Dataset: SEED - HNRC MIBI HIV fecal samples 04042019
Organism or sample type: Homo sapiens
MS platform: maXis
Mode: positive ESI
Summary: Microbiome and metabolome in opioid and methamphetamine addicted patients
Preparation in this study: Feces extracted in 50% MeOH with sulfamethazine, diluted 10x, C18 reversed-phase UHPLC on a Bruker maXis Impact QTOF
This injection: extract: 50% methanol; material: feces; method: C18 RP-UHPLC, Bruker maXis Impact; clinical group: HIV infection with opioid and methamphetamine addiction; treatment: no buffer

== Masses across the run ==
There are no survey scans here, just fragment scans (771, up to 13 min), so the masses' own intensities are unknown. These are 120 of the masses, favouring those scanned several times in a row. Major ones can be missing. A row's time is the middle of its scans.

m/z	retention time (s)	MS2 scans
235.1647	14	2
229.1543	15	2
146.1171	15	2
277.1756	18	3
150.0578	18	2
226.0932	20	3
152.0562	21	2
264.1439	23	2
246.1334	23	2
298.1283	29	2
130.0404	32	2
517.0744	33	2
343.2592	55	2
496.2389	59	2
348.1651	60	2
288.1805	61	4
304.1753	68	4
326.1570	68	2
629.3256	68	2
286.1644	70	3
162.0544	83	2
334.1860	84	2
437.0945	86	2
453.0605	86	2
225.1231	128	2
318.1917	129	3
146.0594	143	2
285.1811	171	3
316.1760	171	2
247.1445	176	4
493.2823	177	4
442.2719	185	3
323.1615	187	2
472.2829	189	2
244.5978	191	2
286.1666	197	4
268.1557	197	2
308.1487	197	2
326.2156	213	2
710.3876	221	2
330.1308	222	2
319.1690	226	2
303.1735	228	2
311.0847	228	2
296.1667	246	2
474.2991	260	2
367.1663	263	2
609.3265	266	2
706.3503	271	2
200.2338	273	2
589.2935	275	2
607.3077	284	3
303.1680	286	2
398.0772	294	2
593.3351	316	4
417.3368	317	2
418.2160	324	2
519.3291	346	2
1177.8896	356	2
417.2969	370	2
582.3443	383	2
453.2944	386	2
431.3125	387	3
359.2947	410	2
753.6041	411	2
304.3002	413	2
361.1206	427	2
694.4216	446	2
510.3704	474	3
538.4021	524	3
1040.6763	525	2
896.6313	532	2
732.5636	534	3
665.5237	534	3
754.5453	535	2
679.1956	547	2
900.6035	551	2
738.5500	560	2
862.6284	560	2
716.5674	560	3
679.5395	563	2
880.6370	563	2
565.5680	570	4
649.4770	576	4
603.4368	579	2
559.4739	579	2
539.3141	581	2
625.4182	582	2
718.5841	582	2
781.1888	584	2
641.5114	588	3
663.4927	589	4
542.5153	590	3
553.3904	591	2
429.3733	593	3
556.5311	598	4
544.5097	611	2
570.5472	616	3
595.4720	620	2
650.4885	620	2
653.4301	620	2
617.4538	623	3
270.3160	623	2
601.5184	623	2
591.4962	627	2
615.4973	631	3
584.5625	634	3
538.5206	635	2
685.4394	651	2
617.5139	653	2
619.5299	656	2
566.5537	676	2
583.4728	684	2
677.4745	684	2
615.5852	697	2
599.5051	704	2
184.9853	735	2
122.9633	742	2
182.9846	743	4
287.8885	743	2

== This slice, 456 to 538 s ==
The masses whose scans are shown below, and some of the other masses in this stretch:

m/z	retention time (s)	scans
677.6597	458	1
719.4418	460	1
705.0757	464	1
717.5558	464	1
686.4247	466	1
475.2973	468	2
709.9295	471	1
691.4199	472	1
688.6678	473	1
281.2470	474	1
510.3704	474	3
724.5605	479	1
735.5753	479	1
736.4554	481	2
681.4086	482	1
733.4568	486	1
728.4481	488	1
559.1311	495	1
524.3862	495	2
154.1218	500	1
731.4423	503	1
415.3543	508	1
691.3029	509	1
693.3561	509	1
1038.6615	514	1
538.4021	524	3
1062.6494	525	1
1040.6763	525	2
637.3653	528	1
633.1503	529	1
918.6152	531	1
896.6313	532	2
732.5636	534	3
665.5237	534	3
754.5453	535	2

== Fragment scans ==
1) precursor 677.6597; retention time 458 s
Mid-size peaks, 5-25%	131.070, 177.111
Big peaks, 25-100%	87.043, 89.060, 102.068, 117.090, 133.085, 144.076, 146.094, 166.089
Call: By mass alone: 89.060 C4H9O2+, 87.043 C4H7O2+. Commonly read as 89.060 (polyethylene glycol unit), though other structures fit. Formula: undetermined. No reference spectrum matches.

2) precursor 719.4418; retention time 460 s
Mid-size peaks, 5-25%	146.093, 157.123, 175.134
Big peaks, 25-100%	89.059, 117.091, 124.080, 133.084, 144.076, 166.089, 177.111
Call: By mass alone: 157.123 C9H17O2+, 89.059 C4H9O2+. Commonly read as 89.059 (polyethylene glycol unit), though other structures fit. Formula: undetermined. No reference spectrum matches.

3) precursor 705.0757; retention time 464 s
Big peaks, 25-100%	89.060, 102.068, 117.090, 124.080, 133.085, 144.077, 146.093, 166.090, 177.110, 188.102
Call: Formula C20H22F2N6O18S ([M+H]+), rings plus double bonds: 12. No structure assigned.
Peak formulas, by exact mass:
89.060 C4H9O2+
117.090 C6H13O2+
133.085 C6H13O3+
144.077 C5H10N3O2+
146.093 C5H12N3O2+
188.102 C7H14N3O3+

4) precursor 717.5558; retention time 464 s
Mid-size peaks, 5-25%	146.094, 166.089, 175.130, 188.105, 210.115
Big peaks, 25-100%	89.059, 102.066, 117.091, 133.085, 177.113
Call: By mass alone: 89.059 C4H9O2+. Commonly read as 89.059 (polyethylene glycol unit), though other structures fit. Formula: undetermined. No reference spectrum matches.

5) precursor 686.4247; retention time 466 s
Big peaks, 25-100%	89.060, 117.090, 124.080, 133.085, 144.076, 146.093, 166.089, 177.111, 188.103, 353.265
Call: By mass alone: 89.060 C4H9O2+. Commonly read as 89.060 (polyethylene glycol unit), though other structures fit. Formula: undetermined. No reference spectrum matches.

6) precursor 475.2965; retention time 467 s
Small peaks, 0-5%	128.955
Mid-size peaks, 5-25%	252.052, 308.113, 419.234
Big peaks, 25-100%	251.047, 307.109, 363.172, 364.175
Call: Ion C28H44O4P+, likely [M+H]+ of C28H43O4P; structure open. Estimated probability 0.90.
Peak formulas, by exact mass:
307.109 C16H20O4P+ loss of C12H24
363.172 C20H28O4P+ loss of C8H16
419.234 C24H36O4P+ loss of C4H8

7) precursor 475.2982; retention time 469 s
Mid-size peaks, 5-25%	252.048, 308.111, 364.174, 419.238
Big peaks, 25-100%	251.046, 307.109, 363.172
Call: Ion C28H44O4P+, likely [M+H]+ of C28H43O4P; structure open. Estimated probability 0.90.
Peak formulas, by exact mass:
251.046 C12H12O4P+
307.109 C16H20O4P+ loss of C12H24
363.172 C20H28O4P+ loss of C8H16

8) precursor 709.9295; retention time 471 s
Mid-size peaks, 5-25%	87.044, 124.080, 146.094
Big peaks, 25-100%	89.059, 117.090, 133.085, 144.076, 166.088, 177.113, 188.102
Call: By mass alone: 89.059 C4H9O2+, 87.044 C4H7O2+. Commonly read as 89.059 (polyethylene glycol unit), though other structures fit. Formula: undetermined. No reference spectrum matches.

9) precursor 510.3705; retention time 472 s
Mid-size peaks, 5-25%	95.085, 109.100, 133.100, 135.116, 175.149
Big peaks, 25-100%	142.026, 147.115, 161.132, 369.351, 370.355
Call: C29H52NO4P, [M+H]+, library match (level 2). SMILES CC(C)CCCC(C)C1CCC2C3CC=C4CC(OP(=O)(O)OCCN)CCC4(C)C3CCC12C.
Peak formulas, by exact mass:
95.085 C7H11+
109.100 C8H13+
133.100 C10H13+
135.116 C10H15+
142.026 C2H9NO4P+
161.132 C12H17+
175.149 C13H19+
369.351 C27H45+ loss of C2H8NO4P

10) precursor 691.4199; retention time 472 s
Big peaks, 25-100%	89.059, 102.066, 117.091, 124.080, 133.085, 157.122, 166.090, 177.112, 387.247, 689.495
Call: By mass alone: 89.059 C4H9O2+. Commonly read as 89.059 (polyethylene glycol unit), though other structures fit. Formula: undetermined. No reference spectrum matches.

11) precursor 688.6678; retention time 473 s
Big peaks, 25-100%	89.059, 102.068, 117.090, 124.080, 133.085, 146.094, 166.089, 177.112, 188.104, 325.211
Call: By mass alone: 89.059 C4H9O2+. Commonly read as 89.059 (polyethylene glycol unit), though other structures fit. Formula: undetermined. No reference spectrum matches.

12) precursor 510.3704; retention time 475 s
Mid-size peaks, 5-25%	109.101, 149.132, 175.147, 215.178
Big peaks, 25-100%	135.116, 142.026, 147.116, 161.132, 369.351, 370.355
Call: [M+H]+ of C29H52NO4P; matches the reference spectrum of CC(C)CCCC(C)C1CCC2C3CC=C4CC(OP(=O)(O)OCCN)CCC4(C)C3CCC12C.
Peak formulas, by exact mass:
109.101 C8H13+
135.116 C10H15+
142.026 C2H9NO4P+
147.116 C11H15+
149.132 C11H17+
161.132 C12H17+
175.147 C13H19+
215.178 C16H23+
369.351 C27H45+ loss of C2H8NO4P

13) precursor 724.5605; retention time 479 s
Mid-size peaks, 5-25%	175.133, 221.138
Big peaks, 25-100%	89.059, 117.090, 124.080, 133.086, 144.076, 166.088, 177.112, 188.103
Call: By mass alone: 89.059 C4H9O2+. Commonly read as 89.059 (polyethylene glycol unit), though other structures fit. Formula: undetermined. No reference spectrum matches.

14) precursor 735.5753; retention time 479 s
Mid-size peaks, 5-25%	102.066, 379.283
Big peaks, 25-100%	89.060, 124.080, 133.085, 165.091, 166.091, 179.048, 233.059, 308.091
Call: Tentative composition C42H80NaO8+. A better scan would help confirm this. Estimated probability 0.89.
Peak formulas, by exact mass:
165.091 C10H13O2+

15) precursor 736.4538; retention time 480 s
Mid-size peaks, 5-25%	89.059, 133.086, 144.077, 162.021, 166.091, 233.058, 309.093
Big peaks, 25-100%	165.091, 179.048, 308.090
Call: Ion C39H66N3O8S+, likely [M+H]+ of C39H65N3O8S; structure open. Estimated probability 0.86.
Peak formulas, by exact mass:
144.077 C5H10N3O2+
162.021 C5H8NO3S+
165.091 C10H13O2+
166.091 C6H16NO2S+

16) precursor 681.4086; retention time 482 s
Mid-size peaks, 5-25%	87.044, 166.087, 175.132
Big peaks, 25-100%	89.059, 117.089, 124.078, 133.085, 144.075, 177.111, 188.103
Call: By mass alone: 89.059 C4H9O2+, 87.044 C4H7O2+. Commonly read as 89.059 (polyethylene glycol unit), though other structures fit. Formula: undetermined. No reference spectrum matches.

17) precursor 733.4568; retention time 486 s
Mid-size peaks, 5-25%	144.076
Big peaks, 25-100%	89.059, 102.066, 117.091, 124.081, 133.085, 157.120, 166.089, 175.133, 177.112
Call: By mass alone: 89.059 C4H9O2+. Commonly read as 89.059 (polyethylene glycol unit), though other structures fit. Formula: undetermined. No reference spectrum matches.

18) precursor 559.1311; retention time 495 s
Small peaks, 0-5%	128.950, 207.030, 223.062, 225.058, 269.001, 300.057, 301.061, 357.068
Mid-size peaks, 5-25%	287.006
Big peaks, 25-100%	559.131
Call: Likely siloxane background ion. A better scan would help confirm this. Estimated probability 0.93.

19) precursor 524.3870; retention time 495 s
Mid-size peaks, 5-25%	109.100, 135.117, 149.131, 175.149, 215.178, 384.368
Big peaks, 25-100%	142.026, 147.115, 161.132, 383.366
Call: Ion C30H55NO4P+, likely [M+H]+ of C30H54NO4P; structure open. Estimated probability 0.79. Likely class: Steroids and steroid derivatives.
Structure candidates for C30H54NO4P [M+H]+, most likely first:
CC(C)C(C)CCC(C)C1CCC2C3CC=C4CC(OP(=O)(O)OCCN)CCC4(C)C3CCC12C (in silico) 0.15
other 0.85
Peak formulas, by exact mass:
109.100 C8H13+
135.117 C10H15+
142.026 C2H9NO4P+
147.115 C11H15+
149.131 C11H17+
161.132 C12H17+
175.149 C13H19+
215.178 C16H23+
383.366 C28H47+ loss of C2H8NO4P

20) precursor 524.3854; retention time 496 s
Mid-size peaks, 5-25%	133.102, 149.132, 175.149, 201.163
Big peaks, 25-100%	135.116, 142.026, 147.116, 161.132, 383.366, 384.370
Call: Level 3: related to the [M+H]+ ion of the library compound, CC(C)CCCC(C)C1CCC2C3CC=C4CC(OP(=O)(O)OCCN)CCC4(C)C3CCC12C, with +CH2 (+14.0157 Da). That gives C30H54NO4P ([M+H]+). Reads as one more CH2 (methylated form or homolog). The link is tentative.
Peak formulas, by exact mass:
133.102 C10H13+
135.116 C10H15+
142.026 C2H9NO4P+
147.116 C11H15+
149.132 C11H17+
161.132 C12H17+
175.149 C13H19+
201.163 C15H21+
383.366 C28H47+ loss of C2H8NO4P

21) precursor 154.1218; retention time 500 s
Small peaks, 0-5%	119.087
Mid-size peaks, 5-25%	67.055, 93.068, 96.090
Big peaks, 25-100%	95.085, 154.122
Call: The ion is C9H16NO+. Estimated probability 1.00.
Peak formulas, by exact mass:
67.055 C5H7+ loss of C4H9NO
93.068 C7H9+ loss of C2H7NO
95.085 C7H11+ loss of C2H5NO
154.122 C9H16NO+ (precursor)

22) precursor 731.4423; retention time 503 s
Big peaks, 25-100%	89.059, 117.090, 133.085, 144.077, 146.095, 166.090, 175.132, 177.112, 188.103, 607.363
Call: By mass alone: 89.059 C4H9O2+. Commonly read as 89.059 (polyethylene glycol unit), though other structures fit. Formula: undetermined. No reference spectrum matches.

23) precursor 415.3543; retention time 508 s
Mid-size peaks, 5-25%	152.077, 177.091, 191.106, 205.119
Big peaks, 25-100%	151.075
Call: Ion C28H47O2+, likely [M+H]+ of C28H46O2; structure open. Estimated probability 0.70.
Structure candidates for C28H46O2 [M+H]+, most likely first:
CC(C)=CCCC(C)CCCC(C)CCCC1(C)CCc2cc(O)c(C)c(C)c2O1 0.28
CC(C)=CCCC(C)CCCC(C)CCCC1(C)CCc2c(C)c(O)cc(C)c2O1 0.13
other 0.59
Peak formulas, by exact mass:
151.075 C9H11O2+
177.091 C11H13O2+
191.106 C12H15O2+

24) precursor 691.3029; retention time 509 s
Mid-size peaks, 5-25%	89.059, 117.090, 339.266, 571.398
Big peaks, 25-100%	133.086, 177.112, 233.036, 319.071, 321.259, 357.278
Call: By mass alone: 89.059 C4H9O2+. Commonly read as 89.059 (polyethylene glycol unit), though other structures fit. Formula: undetermined. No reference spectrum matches.

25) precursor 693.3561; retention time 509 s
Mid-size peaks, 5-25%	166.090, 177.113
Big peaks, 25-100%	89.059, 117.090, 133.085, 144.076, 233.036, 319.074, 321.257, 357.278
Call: Ion C41H54ClO7+, likely [M+H]+ of C41H53ClO7; structure open. Estimated probability 0.82.
Structure candidates for C41H53ClO7 [M+H]+, most likely first:
CC(CCC(=O)O)C1CCC2C3C(O)CC4CC(OC(=O)C(C)(C)Oc5ccc(C(=O)c6ccc(Cl)cc6)cc5)CCC4(C)C3CCC12C (in silico) 0.19
other 0.81
Peak formulas, by exact mass:
117.090 C6H13O2+
357.278 C24H37O2+

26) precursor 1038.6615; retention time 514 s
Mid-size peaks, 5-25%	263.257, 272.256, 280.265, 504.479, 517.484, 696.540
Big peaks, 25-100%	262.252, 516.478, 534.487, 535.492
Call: Ion C52H96NO19+, likely [M+H]+ of C52H95NO19; structure open. Estimated probability 0.77.
Peak formulas, by exact mass:
262.252 C18H32N+
272.256 C16H34NO2+
504.479 C33H62NO2+
516.478 C34H62NO2+
696.540 C40H74NO8+

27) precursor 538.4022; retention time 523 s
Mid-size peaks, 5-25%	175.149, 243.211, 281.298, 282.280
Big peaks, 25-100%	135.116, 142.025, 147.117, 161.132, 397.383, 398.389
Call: Level 3: C31H56NO4P | [M+H]+ | CCC(CCC(C)C1CCC2C3CC=C4CC(OP(=O)(O)OCCN)CCC4(C)C3CCC12C)C(C)C or isomer.
Peak formulas, by exact mass:
135.116 C10H15+
142.025 C2H9NO4P+
147.117 C11H15+
161.132 C12H17+
175.149 C13H19+
243.211 C18H27+
397.383 C29H49+ loss of C2H8NO4P

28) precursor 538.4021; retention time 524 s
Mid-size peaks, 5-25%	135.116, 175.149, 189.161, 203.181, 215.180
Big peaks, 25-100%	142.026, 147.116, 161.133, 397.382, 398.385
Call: C31H56NO4P, [M+H]+: C12(C)CCC3C(CC=C4CC(OP(=O)(O)OCCN)CCC43C)C1CCC2C(C)CCC(CC)C(C)C or an isomer (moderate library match).
Peak formulas, by exact mass:
135.116 C10H15+
142.026 C2H9NO4P+
147.116 C11H15+
161.133 C12H17+
175.149 C13H19+
215.180 C16H23+
397.382 C29H49+ loss of C2H8NO4P

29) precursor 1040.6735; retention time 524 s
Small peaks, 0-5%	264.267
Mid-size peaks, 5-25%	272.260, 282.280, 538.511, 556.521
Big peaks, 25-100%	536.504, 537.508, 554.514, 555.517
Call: Tentative composition C52H98NO19+. Some main peaks are unassigned, so the spectrum may be mixed.

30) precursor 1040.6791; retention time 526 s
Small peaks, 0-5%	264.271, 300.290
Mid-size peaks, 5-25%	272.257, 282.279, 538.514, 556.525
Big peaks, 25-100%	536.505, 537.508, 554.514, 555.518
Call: Tentative composition C52H98NO19+. Some main peaks are unassigned, so the spectrum may be mixed.

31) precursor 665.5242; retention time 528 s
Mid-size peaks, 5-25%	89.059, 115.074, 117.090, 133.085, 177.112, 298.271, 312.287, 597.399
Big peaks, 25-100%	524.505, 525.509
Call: Ion C35H74N2O7P+, likely [M+H]+ of C35H73N2O7P; structure open. A better scan would help confirm this. Estimated probability 0.87.
Peak formulas, by exact mass:
115.074 C6H11O2+
117.090 C6H13O2+
298.271 C18H36NO2+
312.287 C19H38NO2+
524.505 C33H66NO3+ loss of C2H8NO4P

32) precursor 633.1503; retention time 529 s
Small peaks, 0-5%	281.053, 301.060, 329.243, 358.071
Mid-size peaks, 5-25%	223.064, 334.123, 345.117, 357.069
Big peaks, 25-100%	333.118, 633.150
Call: Likely siloxane background ion. A better scan would help confirm this. Estimated probability 0.93.

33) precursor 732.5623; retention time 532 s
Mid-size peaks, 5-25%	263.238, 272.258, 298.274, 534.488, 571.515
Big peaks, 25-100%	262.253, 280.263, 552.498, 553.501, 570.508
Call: Ion C40H78NO10+, likely [M+H]+ of C40H77NO10; structure open. Estimated probability 0.99. Likely class: Sphingolipids.
Peak formulas, by exact mass:
262.253 C18H32N+
263.238 C18H31O+
272.258 C16H34NO2+
280.263 C18H34NO+
298.274 C18H36NO2+
534.488 C34H64NO3+ loss of C6H14O7
552.498 C34H66NO4+ loss of C6H12O6
570.508 C34H68NO5+ loss of C6H10O5

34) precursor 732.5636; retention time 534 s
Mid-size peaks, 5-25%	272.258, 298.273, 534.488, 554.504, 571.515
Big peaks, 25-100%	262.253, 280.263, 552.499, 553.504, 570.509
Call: Ion C40H78NO10+, likely [M+H]+ of C40H77NO10; structure open. Estimated probability 0.98.
Peak formulas, by exact mass:
262.253 C18H32N+
272.258 C16H34NO2+
280.263 C18H34NO+
298.273 C18H36NO2+
534.488 C34H64NO3+ loss of C6H14O7
552.499 C34H66NO4+ loss of C6H12O6
570.509 C34H68NO5+ loss of C6H10O5

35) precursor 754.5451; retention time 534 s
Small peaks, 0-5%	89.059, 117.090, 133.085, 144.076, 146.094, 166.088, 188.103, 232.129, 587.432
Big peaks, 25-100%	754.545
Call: Elutes with scan 33, and together they fit one molecule, C40H77NO10, as [M+H]+ there and [M+Na]+ here. Lipid HexCer 34:1;O4 (C40H77NO10, [M+Na]+); chains and positions are not fixed. Another ion of the same compound would help confirm this. Estimated probability 0.92.
Peak formulas, by exact mass:
117.090 C6H13O2+
146.094 C8H13NNa+
188.103 C10H15NNaO+
232.129 C12H19NNaO2+
754.545 C40H77NNaO10+ (precursor)

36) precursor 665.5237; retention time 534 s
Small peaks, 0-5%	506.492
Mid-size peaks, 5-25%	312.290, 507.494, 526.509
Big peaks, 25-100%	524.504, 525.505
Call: Ion C35H74N2O7P+, likely [M+H]+ of C35H73N2O7P; structure open. Estimated probability 0.98.
Peak formulas, by exact mass:
312.290 C19H38NO2+
506.492 C33H64NO2+
524.504 C33H66NO3+ loss of C2H8NO4P

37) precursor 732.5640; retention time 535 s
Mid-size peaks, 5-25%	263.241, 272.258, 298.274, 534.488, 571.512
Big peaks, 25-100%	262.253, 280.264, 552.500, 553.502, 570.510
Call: Elutes with scan 35, and together they fit one molecule, C40H77NO10, as [M+Na]+ there and [M+H]+ here. So this ion is probably C40H78NO10+.
Peak formulas, by exact mass:
262.253 C18H32N+
272.258 C16H34NO2+
280.264 C18H34NO+
298.274 C18H36NO2+
534.488 C34H64NO3+ loss of C6H14O7
552.500 C34H66NO4+ loss of C6H12O6
570.510 C34H68NO5+ loss of C6H10O5

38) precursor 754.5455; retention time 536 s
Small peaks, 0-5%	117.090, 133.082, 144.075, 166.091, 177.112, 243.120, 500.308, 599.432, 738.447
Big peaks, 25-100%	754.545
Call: Comes out with scan 33, and together they fit one molecule, C40H77NO10, as [M+H]+ there and [M+Na]+ here. That would make the ion C40H77NNaO10+.

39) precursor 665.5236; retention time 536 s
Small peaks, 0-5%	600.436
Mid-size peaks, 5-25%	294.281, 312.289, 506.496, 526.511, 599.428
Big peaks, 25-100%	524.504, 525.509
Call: Ion C35H74N2O7P+, likely [M+H]+ of C35H73N2O7P; structure open. Estimated probability 0.97.
Peak formulas, by exact mass:
312.289 C19H38NO2+
524.504 C33H66NO3+ loss of C2H8NO4P

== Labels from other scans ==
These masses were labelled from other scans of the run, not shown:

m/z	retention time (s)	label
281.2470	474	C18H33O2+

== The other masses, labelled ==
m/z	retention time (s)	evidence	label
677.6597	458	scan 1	unassigned
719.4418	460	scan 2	unassigned
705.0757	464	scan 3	probably C20H22F2N6O18S [M+H]+
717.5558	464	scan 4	unassigned
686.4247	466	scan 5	unassigned
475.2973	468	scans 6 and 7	probably C28H43O4P [M+H]+
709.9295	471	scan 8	unassigned
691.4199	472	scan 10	unassigned
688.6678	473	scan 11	unassigned
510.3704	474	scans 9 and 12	putatively CC(C)CCCC(C)C1CCC2C3CC=C4CC(OP(=O)(O)OCCN)CCC4(C)C3CCC12C, C29H52NO4P [M+H]+
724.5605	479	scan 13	unassigned
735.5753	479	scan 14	tentatively C42H80NaO8+
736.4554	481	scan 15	probably C39H65N3O8S [M+H]+
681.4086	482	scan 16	unassigned
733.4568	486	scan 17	unassigned
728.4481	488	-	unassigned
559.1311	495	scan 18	probably a siloxane background ion
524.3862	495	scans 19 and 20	probably C30H54NO4P [M+H]+
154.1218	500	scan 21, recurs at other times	C9H16NO+ (perhaps background, or a peak's tail)
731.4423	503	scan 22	unassigned
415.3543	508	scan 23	probably C28H46O2 [M+H]+
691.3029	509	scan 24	unassigned
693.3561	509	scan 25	probably C41H53ClO7 [M+H]+
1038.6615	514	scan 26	probably C52H95NO19 [M+H]+
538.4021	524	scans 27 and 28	tentatively CCC(CCC(C)C1CCC2C3CC=C4CC(OP(=O)(O)OCCN)CCC4(C)C3CCC12C)C(C)C or an isomer, C31H56NO4P [M+H]+
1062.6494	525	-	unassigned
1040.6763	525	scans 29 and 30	tentatively C52H98NO19+ (the spectrum may be mixed)
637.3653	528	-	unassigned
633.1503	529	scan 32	probably a siloxane background ion
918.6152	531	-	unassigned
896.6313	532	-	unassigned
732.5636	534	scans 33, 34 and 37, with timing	probably [M+H]+ of the molecule that gives 754.5453 (likely HexCer 34:1;O4)
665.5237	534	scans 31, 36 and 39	probably C35H73N2O7P [M+H]+
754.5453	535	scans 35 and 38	likely HexCer 34:1;O4, C40H77NO10 [M+Na]+

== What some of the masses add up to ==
- At 535 s, 2 masses probably come from one molecule, likely HexCer 34:1;O4 (C40H77NO10): 754.5453 [M+Na]+ and 732.5636 [M+H]+.